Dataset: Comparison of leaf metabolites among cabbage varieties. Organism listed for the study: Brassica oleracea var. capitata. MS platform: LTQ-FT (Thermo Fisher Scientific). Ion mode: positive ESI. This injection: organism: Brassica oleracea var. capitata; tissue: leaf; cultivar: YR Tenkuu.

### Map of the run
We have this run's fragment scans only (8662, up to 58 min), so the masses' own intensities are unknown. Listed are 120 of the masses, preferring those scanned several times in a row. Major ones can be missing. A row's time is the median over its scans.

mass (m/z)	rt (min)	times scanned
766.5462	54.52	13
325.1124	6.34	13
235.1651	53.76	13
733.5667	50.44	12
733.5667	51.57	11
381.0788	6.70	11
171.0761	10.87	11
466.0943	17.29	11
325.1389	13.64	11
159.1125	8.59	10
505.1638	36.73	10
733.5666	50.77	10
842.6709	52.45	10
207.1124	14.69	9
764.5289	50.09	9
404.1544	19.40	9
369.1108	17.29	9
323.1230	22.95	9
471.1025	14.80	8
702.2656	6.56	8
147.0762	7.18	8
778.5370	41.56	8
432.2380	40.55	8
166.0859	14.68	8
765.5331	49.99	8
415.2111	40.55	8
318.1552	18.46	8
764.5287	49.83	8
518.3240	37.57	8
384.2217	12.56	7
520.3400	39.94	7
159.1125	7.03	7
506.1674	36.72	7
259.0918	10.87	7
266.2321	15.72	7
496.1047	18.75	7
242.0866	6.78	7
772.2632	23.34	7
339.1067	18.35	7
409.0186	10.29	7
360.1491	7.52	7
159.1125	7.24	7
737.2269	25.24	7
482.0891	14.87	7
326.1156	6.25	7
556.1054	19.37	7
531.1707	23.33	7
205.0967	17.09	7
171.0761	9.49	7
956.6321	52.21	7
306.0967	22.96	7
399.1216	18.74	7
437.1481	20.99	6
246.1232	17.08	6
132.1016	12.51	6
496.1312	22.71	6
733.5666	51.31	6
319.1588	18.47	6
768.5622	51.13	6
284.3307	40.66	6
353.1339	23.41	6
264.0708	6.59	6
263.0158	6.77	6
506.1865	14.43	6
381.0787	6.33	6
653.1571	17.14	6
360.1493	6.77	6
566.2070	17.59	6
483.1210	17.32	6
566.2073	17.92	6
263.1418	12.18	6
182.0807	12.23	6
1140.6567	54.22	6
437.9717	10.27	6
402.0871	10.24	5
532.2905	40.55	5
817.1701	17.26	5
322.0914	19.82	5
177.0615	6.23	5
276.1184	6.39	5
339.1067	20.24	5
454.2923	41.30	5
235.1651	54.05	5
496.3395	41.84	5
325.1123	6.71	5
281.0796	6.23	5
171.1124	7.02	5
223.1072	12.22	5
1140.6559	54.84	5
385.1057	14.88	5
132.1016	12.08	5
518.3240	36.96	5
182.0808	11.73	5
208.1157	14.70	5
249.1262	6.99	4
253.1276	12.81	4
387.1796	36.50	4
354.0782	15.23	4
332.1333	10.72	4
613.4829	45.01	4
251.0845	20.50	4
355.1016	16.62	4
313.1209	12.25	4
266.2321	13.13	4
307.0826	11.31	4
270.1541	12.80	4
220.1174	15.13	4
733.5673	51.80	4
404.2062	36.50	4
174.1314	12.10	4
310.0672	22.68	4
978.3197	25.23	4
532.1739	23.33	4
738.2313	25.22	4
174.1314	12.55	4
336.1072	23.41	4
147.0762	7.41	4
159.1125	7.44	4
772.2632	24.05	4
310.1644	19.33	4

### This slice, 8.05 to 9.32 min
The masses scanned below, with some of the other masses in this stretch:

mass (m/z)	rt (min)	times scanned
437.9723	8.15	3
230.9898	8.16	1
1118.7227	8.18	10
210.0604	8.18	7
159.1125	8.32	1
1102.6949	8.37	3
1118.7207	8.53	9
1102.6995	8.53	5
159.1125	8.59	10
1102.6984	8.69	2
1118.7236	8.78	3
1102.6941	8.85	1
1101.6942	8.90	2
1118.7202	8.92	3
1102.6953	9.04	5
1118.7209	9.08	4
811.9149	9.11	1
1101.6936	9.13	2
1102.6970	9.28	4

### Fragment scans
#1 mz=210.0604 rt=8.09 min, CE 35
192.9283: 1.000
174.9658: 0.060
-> Likely inorganic or metal-containing ion. A better scan would help confirm this.

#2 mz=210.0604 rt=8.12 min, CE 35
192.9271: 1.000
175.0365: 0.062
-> Likely inorganic or metal-containing ion. A better scan would help confirm this.

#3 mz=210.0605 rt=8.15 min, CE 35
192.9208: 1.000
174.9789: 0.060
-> Likely inorganic or metal-containing ion. A better scan would help confirm this.

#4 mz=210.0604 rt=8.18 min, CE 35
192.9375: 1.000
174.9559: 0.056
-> Likely inorganic or metal-containing ion. A better scan would help confirm this.

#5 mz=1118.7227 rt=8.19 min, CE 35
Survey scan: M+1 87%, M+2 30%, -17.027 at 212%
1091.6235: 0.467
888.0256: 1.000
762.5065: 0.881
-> Best ion formula, uncertain: C60H96N9O11+. Another ion of the same compound would help confirm this. Much of the strong signal is not assigned to this ion.

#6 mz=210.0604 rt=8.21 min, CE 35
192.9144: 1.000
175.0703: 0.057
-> Likely inorganic or metal-containing ion. A better scan would help confirm this.

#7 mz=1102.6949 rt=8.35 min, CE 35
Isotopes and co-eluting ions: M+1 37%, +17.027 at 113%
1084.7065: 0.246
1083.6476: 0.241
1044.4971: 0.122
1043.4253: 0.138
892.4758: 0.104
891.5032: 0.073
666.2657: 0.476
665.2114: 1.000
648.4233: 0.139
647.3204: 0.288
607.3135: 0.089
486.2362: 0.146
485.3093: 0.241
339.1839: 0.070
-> [M+H]+ of C60H92N8O11; a weak lead is Aureobasidin A, CCC(C)C1NC(=O)C2CCCN2C(=O)C(Cc2ccccc2)N(C)C(=O)C(Cc2ccccc2)NC(=O)C(C(C)C)N(C)C(=O)C(C(C)CC)OC(=O)C(C(C)(C)O)N(C)C(=O)C(CC(C)C)NC(=O)C(C(C)C)N(C)C1=O or something close to it. What was isolated is the M+1 isotope of that ion.

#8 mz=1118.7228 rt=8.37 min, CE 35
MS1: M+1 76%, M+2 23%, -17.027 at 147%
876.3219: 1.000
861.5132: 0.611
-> Best ion formula, uncertain: C60H96N9O11+. Another ion of the same compound would help confirm this. Much of the strong signal is not assigned to this ion.

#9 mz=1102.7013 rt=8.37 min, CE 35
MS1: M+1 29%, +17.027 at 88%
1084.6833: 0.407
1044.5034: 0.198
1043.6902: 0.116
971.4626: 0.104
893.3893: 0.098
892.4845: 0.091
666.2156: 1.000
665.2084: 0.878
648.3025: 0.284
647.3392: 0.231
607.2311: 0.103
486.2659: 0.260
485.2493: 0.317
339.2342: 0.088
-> [M+H]+ of C60H92N8O11; a weak lead is Aureobasidin A, CCC(C)C1NC(=O)C2CCCN2C(=O)C(Cc2ccccc2)N(C)C(=O)C(Cc2ccccc2)NC(=O)C(C(C)C)N(C)C(=O)C(C(C)CC)OC(=O)C(C(C)(C)O)N(C)C(=O)C(CC(C)C)NC(=O)C(C(C)C)N(C)C1=O or something close to it. What was isolated is the M+1 isotope of that ion.

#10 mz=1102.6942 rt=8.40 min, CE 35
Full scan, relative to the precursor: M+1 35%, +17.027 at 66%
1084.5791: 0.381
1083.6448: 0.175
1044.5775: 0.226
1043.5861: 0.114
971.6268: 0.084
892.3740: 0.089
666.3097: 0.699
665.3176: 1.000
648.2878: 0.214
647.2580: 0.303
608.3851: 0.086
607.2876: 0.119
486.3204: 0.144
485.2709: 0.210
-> [M+H]+ of C60H92N8O11; a weak lead is Aureobasidin A, CCC(C)C1NC(=O)C2CCCN2C(=O)C(Cc2ccccc2)N(C)C(=O)C(Cc2ccccc2)NC(=O)C(C(C)C)N(C)C(=O)C(C(C)CC)OC(=O)C(C(C)(C)O)N(C)C(=O)C(CC(C)C)NC(=O)C(C(C)C)N(C)C1=O or something close to it. What was isolated is the M+1 isotope of that ion.

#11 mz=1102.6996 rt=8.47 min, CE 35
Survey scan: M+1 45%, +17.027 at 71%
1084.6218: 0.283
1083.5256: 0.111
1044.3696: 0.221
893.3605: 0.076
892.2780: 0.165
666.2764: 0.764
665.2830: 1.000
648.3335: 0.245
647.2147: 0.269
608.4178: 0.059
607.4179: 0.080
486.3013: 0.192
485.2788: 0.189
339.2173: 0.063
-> [M+H]+ of C60H92N8O11; a weak lead is Aureobasidin A, CCC(C)C1NC(=O)C2CCCN2C(=O)C(Cc2ccccc2)N(C)C(=O)C(Cc2ccccc2)NC(=O)C(C(C)C)N(C)C(=O)C(C(C)CC)OC(=O)C(C(C)(C)O)N(C)C(=O)C(CC(C)C)NC(=O)C(C(C)C)N(C)C1=O or something close to it. What was isolated is the M+1 isotope of that ion.

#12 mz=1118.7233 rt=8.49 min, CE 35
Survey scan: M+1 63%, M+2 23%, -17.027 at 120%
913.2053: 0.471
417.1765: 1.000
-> Best ion formula, uncertain: C60H96N9O11+. Another ion of the same compound would help confirm this.

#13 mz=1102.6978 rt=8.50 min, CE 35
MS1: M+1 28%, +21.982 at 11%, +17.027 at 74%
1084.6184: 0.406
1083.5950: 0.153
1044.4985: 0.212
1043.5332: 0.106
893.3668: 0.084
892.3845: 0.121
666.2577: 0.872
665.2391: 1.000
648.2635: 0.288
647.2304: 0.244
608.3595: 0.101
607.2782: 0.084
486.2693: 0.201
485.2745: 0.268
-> [M+H]+ of C60H92N8O11; a weak lead is Aureobasidin A, CCC(C)C1NC(=O)C2CCCN2C(=O)C(Cc2ccccc2)N(C)C(=O)C(Cc2ccccc2)NC(=O)C(C(C)C)N(C)C(=O)C(C(C)CC)OC(=O)C(C(C)(C)O)N(C)C(=O)C(CC(C)C)NC(=O)C(C(C)C)N(C)C1=O or something close to it. What was isolated is the M+1 isotope of that ion.

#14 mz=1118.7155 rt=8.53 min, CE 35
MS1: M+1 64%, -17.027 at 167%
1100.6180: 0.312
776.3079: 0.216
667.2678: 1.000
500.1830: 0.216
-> Best ion formula, uncertain: C60H96N9O11+. Another ion of the same compound would help confirm this.

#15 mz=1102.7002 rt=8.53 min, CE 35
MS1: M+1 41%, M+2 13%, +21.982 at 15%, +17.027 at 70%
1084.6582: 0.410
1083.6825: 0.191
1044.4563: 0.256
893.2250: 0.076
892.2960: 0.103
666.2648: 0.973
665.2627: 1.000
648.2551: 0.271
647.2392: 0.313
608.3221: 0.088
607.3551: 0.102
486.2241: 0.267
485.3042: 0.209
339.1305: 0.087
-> [M+H]+ of C60H92N8O11; a weak lead is Aureobasidin A, CCC(C)C1NC(=O)C2CCCN2C(=O)C(Cc2ccccc2)N(C)C(=O)C(Cc2ccccc2)NC(=O)C(C(C)C)N(C)C(=O)C(C(C)CC)OC(=O)C(C(C)(C)O)N(C)C(=O)C(CC(C)C)NC(=O)C(C(C)C)N(C)C1=O or something close to it. What was isolated is the M+1 isotope of that ion.

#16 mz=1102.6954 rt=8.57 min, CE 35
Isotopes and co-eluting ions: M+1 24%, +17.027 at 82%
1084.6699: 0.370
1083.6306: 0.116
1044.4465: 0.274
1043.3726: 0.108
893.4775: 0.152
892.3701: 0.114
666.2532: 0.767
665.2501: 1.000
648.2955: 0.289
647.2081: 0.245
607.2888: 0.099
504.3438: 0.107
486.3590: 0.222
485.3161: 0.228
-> [M+H]+ of C60H92N8O11; a weak lead is Aureobasidin A, CCC(C)C1NC(=O)C2CCCN2C(=O)C(Cc2ccccc2)N(C)C(=O)C(Cc2ccccc2)NC(=O)C(C(C)C)N(C)C(=O)C(C(C)CC)OC(=O)C(C(C)(C)O)N(C)C(=O)C(CC(C)C)NC(=O)C(C(C)C)N(C)C1=O or something close to it. What was isolated is the M+1 isotope of that ion.

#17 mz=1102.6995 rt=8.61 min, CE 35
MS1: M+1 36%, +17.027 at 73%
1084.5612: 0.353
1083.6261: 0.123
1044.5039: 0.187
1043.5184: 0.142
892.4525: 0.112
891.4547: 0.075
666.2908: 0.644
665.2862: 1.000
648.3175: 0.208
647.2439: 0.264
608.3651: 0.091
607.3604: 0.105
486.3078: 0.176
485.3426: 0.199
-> [M+H]+ of C60H92N8O11; a weak lead is Aureobasidin A, CCC(C)C1NC(=O)C2CCCN2C(=O)C(Cc2ccccc2)N(C)C(=O)C(Cc2ccccc2)NC(=O)C(C(C)C)N(C)C(=O)C(C(C)CC)OC(=O)C(C(C)(C)O)N(C)C(=O)C(CC(C)C)NC(=O)C(C(C)C)N(C)C1=O or something close to it. What was isolated is the M+1 isotope of that ion.

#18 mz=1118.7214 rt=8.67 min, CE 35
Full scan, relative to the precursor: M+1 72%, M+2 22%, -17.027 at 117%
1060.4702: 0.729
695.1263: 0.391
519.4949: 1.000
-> Best ion formula, uncertain: C60H96N9O11+. Another ion of the same compound would help confirm this. Much of the strong signal is not assigned to this ion.

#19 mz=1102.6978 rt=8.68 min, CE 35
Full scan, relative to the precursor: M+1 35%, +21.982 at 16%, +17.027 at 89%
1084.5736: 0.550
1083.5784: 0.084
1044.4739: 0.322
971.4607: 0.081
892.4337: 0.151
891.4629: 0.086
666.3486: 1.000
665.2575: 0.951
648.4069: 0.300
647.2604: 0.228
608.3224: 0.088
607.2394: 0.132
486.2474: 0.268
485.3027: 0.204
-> [M+H]+ of C60H92N8O11; a weak lead is Aureobasidin A, CCC(C)C1NC(=O)C2CCCN2C(=O)C(Cc2ccccc2)N(C)C(=O)C(Cc2ccccc2)NC(=O)C(C(C)C)N(C)C(=O)C(C(C)CC)OC(=O)C(C(C)(C)O)N(C)C(=O)C(CC(C)C)NC(=O)C(C(C)C)N(C)C1=O or something close to it. What was isolated is the M+1 isotope of that ion.

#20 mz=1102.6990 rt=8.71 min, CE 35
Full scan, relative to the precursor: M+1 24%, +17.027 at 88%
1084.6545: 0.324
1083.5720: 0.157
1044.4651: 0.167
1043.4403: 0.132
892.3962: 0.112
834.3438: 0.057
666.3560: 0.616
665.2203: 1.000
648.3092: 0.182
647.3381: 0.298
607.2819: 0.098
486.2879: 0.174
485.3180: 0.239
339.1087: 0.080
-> [M+H]+ of C60H92N8O11; a weak lead is Aureobasidin A, CCC(C)C1NC(=O)C2CCCN2C(=O)C(Cc2ccccc2)N(C)C(=O)C(Cc2ccccc2)NC(=O)C(C(C)C)N(C)C(=O)C(C(C)CC)OC(=O)C(C(C)(C)O)N(C)C(=O)C(CC(C)C)NC(=O)C(C(C)C)N(C)C1=O or something close to it. Class: Peptidomimetics. What was isolated is the M+1 isotope of that ion.

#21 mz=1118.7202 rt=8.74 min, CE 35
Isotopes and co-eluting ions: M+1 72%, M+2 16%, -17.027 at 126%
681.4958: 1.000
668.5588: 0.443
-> [M+NH4]+ of C60H92N8O11; a weak lead is Aureobasidin A, CCC(C)C1NC(=O)C2CCCN2C(=O)C(Cc2ccccc2)N(C)C(=O)C(Cc2ccccc2)NC(=O)C(C(C)C)N(C)C(=O)C(C(C)CC)OC(=O)C(C(C)(C)O)N(C)C(=O)C(CC(C)C)NC(=O)C(C(C)C)N(C)C1=O or something close to it. Another ion of the same compound would help confirm this.

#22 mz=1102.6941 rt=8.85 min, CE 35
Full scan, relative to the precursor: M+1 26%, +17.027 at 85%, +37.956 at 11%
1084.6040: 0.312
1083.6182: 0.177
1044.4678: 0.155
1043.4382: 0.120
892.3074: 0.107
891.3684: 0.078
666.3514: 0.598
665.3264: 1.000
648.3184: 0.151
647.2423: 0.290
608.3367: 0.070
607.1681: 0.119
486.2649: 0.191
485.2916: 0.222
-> [M+H]+ of C60H92N8O11; a weak lead is Aureobasidin A, CCC(C)C1NC(=O)C2CCCN2C(=O)C(Cc2ccccc2)N(C)C(=O)C(Cc2ccccc2)NC(=O)C(C(C)C)N(C)C(=O)C(C(C)CC)OC(=O)C(C(C)(C)O)N(C)C(=O)C(CC(C)C)NC(=O)C(C(C)C)N(C)C1=O or something close to it. Class: Peptidomimetics. What was isolated is the M+1 isotope of that ion.

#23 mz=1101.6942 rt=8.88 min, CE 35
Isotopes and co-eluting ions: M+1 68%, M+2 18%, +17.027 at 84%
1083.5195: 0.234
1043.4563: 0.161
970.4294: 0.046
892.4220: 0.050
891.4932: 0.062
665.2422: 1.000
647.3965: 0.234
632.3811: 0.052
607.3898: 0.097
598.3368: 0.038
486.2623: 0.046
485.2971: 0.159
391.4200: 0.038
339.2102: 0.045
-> [M+H]+ of C60H92N8O11; a weak lead is Aureobasidin A, CCC(C)C1NC(=O)C2CCCN2C(=O)C(Cc2ccccc2)N(C)C(=O)C(Cc2ccccc2)NC(=O)C(C(C)C)N(C)C(=O)C(C(C)CC)OC(=O)C(C(C)(C)O)N(C)C(=O)C(CC(C)C)NC(=O)C(C(C)C)N(C)C1=O or something close to it.

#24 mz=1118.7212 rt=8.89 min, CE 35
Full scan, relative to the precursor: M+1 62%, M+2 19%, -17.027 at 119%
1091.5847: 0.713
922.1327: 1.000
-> Best ion formula, uncertain: C60H96N9O11+. Another ion of the same compound would help confirm this. Much of the strong signal is not assigned to this ion.

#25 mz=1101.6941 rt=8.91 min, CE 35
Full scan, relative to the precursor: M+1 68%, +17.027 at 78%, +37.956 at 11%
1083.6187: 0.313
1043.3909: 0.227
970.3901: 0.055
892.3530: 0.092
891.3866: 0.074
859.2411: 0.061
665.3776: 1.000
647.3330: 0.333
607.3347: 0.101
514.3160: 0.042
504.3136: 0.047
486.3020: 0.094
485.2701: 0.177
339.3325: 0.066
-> [M+H]+ of C60H92N8O11; a weak lead is Aureobasidin A, CCC(C)C1NC(=O)C2CCCN2C(=O)C(Cc2ccccc2)N(C)C(=O)C(Cc2ccccc2)NC(=O)C(C(C)C)N(C)C(=O)C(C(C)CC)OC(=O)C(C(C)(C)O)N(C)C(=O)C(CC(C)C)NC(=O)C(C(C)C)N(C)C1=O or something close to it.

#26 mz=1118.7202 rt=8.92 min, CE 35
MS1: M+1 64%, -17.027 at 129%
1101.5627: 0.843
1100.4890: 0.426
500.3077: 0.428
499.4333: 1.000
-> Best ion formula, uncertain: C60H96N9O11+. Another ion of the same compound would help confirm this.

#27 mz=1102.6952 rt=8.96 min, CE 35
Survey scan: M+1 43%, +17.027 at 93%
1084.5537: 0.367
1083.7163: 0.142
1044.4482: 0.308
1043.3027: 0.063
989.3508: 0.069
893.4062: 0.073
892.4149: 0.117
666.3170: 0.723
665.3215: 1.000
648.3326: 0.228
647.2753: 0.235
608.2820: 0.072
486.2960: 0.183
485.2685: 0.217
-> [M+H]+ of C60H92N8O11; a weak lead is Aureobasidin A, CCC(C)C1NC(=O)C2CCCN2C(=O)C(Cc2ccccc2)N(C)C(=O)C(Cc2ccccc2)NC(=O)C(C(C)C)N(C)C(=O)C(C(C)CC)OC(=O)C(C(C)(C)O)N(C)C(=O)C(CC(C)C)NC(=O)C(C(C)C)N(C)C1=O or something close to it. What was isolated is the M+1 isotope of that ion.

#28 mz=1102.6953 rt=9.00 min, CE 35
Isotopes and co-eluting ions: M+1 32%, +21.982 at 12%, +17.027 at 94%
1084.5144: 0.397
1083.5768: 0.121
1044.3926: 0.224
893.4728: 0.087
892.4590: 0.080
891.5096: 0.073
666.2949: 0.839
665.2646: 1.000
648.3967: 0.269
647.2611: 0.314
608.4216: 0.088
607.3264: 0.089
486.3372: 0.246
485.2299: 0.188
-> [M+H]+ of C60H92N8O11; a weak lead is Aureobasidin A, CCC(C)C1NC(=O)C2CCCN2C(=O)C(Cc2ccccc2)N(C)C(=O)C(Cc2ccccc2)NC(=O)C(C(C)C)N(C)C(=O)C(C(C)CC)OC(=O)C(C(C)(C)O)N(C)C(=O)C(CC(C)C)NC(=O)C(C(C)C)N(C)C1=O or something close to it. What was isolated is the M+1 isotope of that ion.

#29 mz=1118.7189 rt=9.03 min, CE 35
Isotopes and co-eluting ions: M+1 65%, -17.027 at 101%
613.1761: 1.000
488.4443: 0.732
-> Best ion formula, uncertain: C60H96N9O11+. Another ion of the same compound would help confirm this. Much of the strong signal is not assigned to this ion.

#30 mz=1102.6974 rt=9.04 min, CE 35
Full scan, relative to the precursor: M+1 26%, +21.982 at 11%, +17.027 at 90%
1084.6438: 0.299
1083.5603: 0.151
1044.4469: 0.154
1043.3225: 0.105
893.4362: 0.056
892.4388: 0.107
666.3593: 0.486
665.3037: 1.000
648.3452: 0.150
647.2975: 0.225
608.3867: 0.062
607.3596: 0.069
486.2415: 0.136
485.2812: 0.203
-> [M+H]+ of C60H92N8O11; a weak lead is Aureobasidin A, CCC(C)C1NC(=O)C2CCCN2C(=O)C(Cc2ccccc2)N(C)C(=O)C(Cc2ccccc2)NC(=O)C(C(C)C)N(C)C(=O)C(C(C)CC)OC(=O)C(C(C)(C)O)N(C)C(=O)C(CC(C)C)NC(=O)C(C(C)C)N(C)C1=O or something close to it. What was isolated is the M+1 isotope of that ion.

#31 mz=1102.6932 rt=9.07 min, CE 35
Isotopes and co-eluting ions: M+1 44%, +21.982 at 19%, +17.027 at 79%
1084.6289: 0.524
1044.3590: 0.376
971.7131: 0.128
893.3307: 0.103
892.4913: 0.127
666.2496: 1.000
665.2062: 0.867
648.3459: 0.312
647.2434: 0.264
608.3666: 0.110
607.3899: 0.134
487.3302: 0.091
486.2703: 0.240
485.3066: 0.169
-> [M+H]+ of C60H92N8O11; a weak lead is Aureobasidin A, CCC(C)C1NC(=O)C2CCCN2C(=O)C(Cc2ccccc2)N(C)C(=O)C(Cc2ccccc2)NC(=O)C(C(C)C)N(C)C(=O)C(C(C)CC)OC(=O)C(C(C)(C)O)N(C)C(=O)C(CC(C)C)NC(=O)C(C(C)C)N(C)C1=O or something close to it. What was isolated is the M+1 isotope of that ion.

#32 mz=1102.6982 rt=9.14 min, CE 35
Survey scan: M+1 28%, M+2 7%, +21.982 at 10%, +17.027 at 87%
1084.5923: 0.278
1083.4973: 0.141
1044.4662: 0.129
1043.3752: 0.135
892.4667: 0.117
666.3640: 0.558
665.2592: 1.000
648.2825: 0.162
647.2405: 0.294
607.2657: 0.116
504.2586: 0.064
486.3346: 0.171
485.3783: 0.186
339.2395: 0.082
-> [M+H]+ of C60H92N8O11; a weak lead is Aureobasidin A, CCC(C)C1NC(=O)C2CCCN2C(=O)C(Cc2ccccc2)N(C)C(=O)C(Cc2ccccc2)NC(=O)C(C(C)C)N(C)C(=O)C(C(C)CC)OC(=O)C(C(C)(C)O)N(C)C(=O)C(CC(C)C)NC(=O)C(C(C)C)N(C)C1=O or something close to it. What was isolated is the M+1 isotope of that ion.

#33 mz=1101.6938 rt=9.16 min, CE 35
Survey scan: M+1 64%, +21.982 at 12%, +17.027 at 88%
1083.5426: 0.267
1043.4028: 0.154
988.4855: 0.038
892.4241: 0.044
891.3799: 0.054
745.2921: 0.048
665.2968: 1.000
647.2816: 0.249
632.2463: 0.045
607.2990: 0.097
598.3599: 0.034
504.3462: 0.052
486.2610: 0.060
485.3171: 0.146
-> [M+H]+ of C60H92N8O11; a weak lead is Aureobasidin A, CCC(C)C1NC(=O)C2CCCN2C(=O)C(Cc2ccccc2)N(C)C(=O)C(Cc2ccccc2)NC(=O)C(C(C)C)N(C)C(=O)C(C(C)CC)OC(=O)C(C(C)(C)O)N(C)C(=O)C(CC(C)C)NC(=O)C(C(C)C)N(C)C1=O or something close to it.

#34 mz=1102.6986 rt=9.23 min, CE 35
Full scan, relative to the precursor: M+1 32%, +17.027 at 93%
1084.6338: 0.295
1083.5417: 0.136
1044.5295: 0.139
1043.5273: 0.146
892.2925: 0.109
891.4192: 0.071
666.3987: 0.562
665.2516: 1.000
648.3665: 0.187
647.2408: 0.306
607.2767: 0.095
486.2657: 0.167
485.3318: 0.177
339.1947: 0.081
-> [M+H]+ of C60H92N8O11; a weak lead is Aureobasidin A, CCC(C)C1NC(=O)C2CCCN2C(=O)C(Cc2ccccc2)N(C)C(=O)C(Cc2ccccc2)NC(=O)C(C(C)C)N(C)C(=O)C(C(C)CC)OC(=O)C(C(C)(C)O)N(C)C(=O)C(CC(C)C)NC(=O)C(C(C)C)N(C)C1=O or something close to it. What was isolated is the M+1 isotope of that ion.

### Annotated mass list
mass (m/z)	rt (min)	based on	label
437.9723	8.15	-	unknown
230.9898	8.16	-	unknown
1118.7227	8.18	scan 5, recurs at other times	tentatively C60H96N9O11+ (the spectrum may be mixed) (perhaps background, or a peak's tail)
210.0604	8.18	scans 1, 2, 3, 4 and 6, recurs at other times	probably an inorganic or metal-containing ion (perhaps background, or a peak's tail)
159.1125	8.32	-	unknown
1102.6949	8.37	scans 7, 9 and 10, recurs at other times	perhaps an isotope peak of C60H93N8O11+ (perhaps background, or a peak's tail)
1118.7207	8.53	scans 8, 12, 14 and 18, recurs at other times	tentatively C60H96N9O11+ (the spectrum may be mixed) (perhaps background, or a peak's tail)
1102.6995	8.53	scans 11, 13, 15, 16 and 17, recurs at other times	perhaps an isotope peak of C60H93N8O11+ (perhaps background, or a peak's tail)
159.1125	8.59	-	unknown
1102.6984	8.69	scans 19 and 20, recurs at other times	perhaps an isotope peak of C60H93N8O11+ (perhaps background, or a peak's tail)
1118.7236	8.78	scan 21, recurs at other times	tentatively Aureobasidin A or an isomer, C60H92N8O11 [M+NH4]+ (perhaps background, or a peak's tail)
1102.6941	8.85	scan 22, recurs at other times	perhaps an isotope peak of C60H93N8O11+ (perhaps background, or a peak's tail)
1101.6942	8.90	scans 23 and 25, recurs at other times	tentatively Aureobasidin A or an isomer, C60H92N8O11 [M+H]+ (perhaps background, or a peak's tail)
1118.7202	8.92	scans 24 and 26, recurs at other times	tentatively C60H96N9O11+ (the spectrum may be mixed) (perhaps background, or a peak's tail)
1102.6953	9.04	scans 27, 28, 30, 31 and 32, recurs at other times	perhaps an isotope peak of C60H93N8O11+ (perhaps background, or a peak's tail)
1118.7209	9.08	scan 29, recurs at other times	tentatively C60H96N9O11+ (the spectrum may be mixed) (perhaps background, or a peak's tail)
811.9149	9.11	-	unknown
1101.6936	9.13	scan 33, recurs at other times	tentatively Aureobasidin A or an isomer, C60H92N8O11 [M+H]+ (perhaps background, or a peak's tail)
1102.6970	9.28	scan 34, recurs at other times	perhaps an isotope peak of C60H93N8O11+ (perhaps background, or a peak's tail)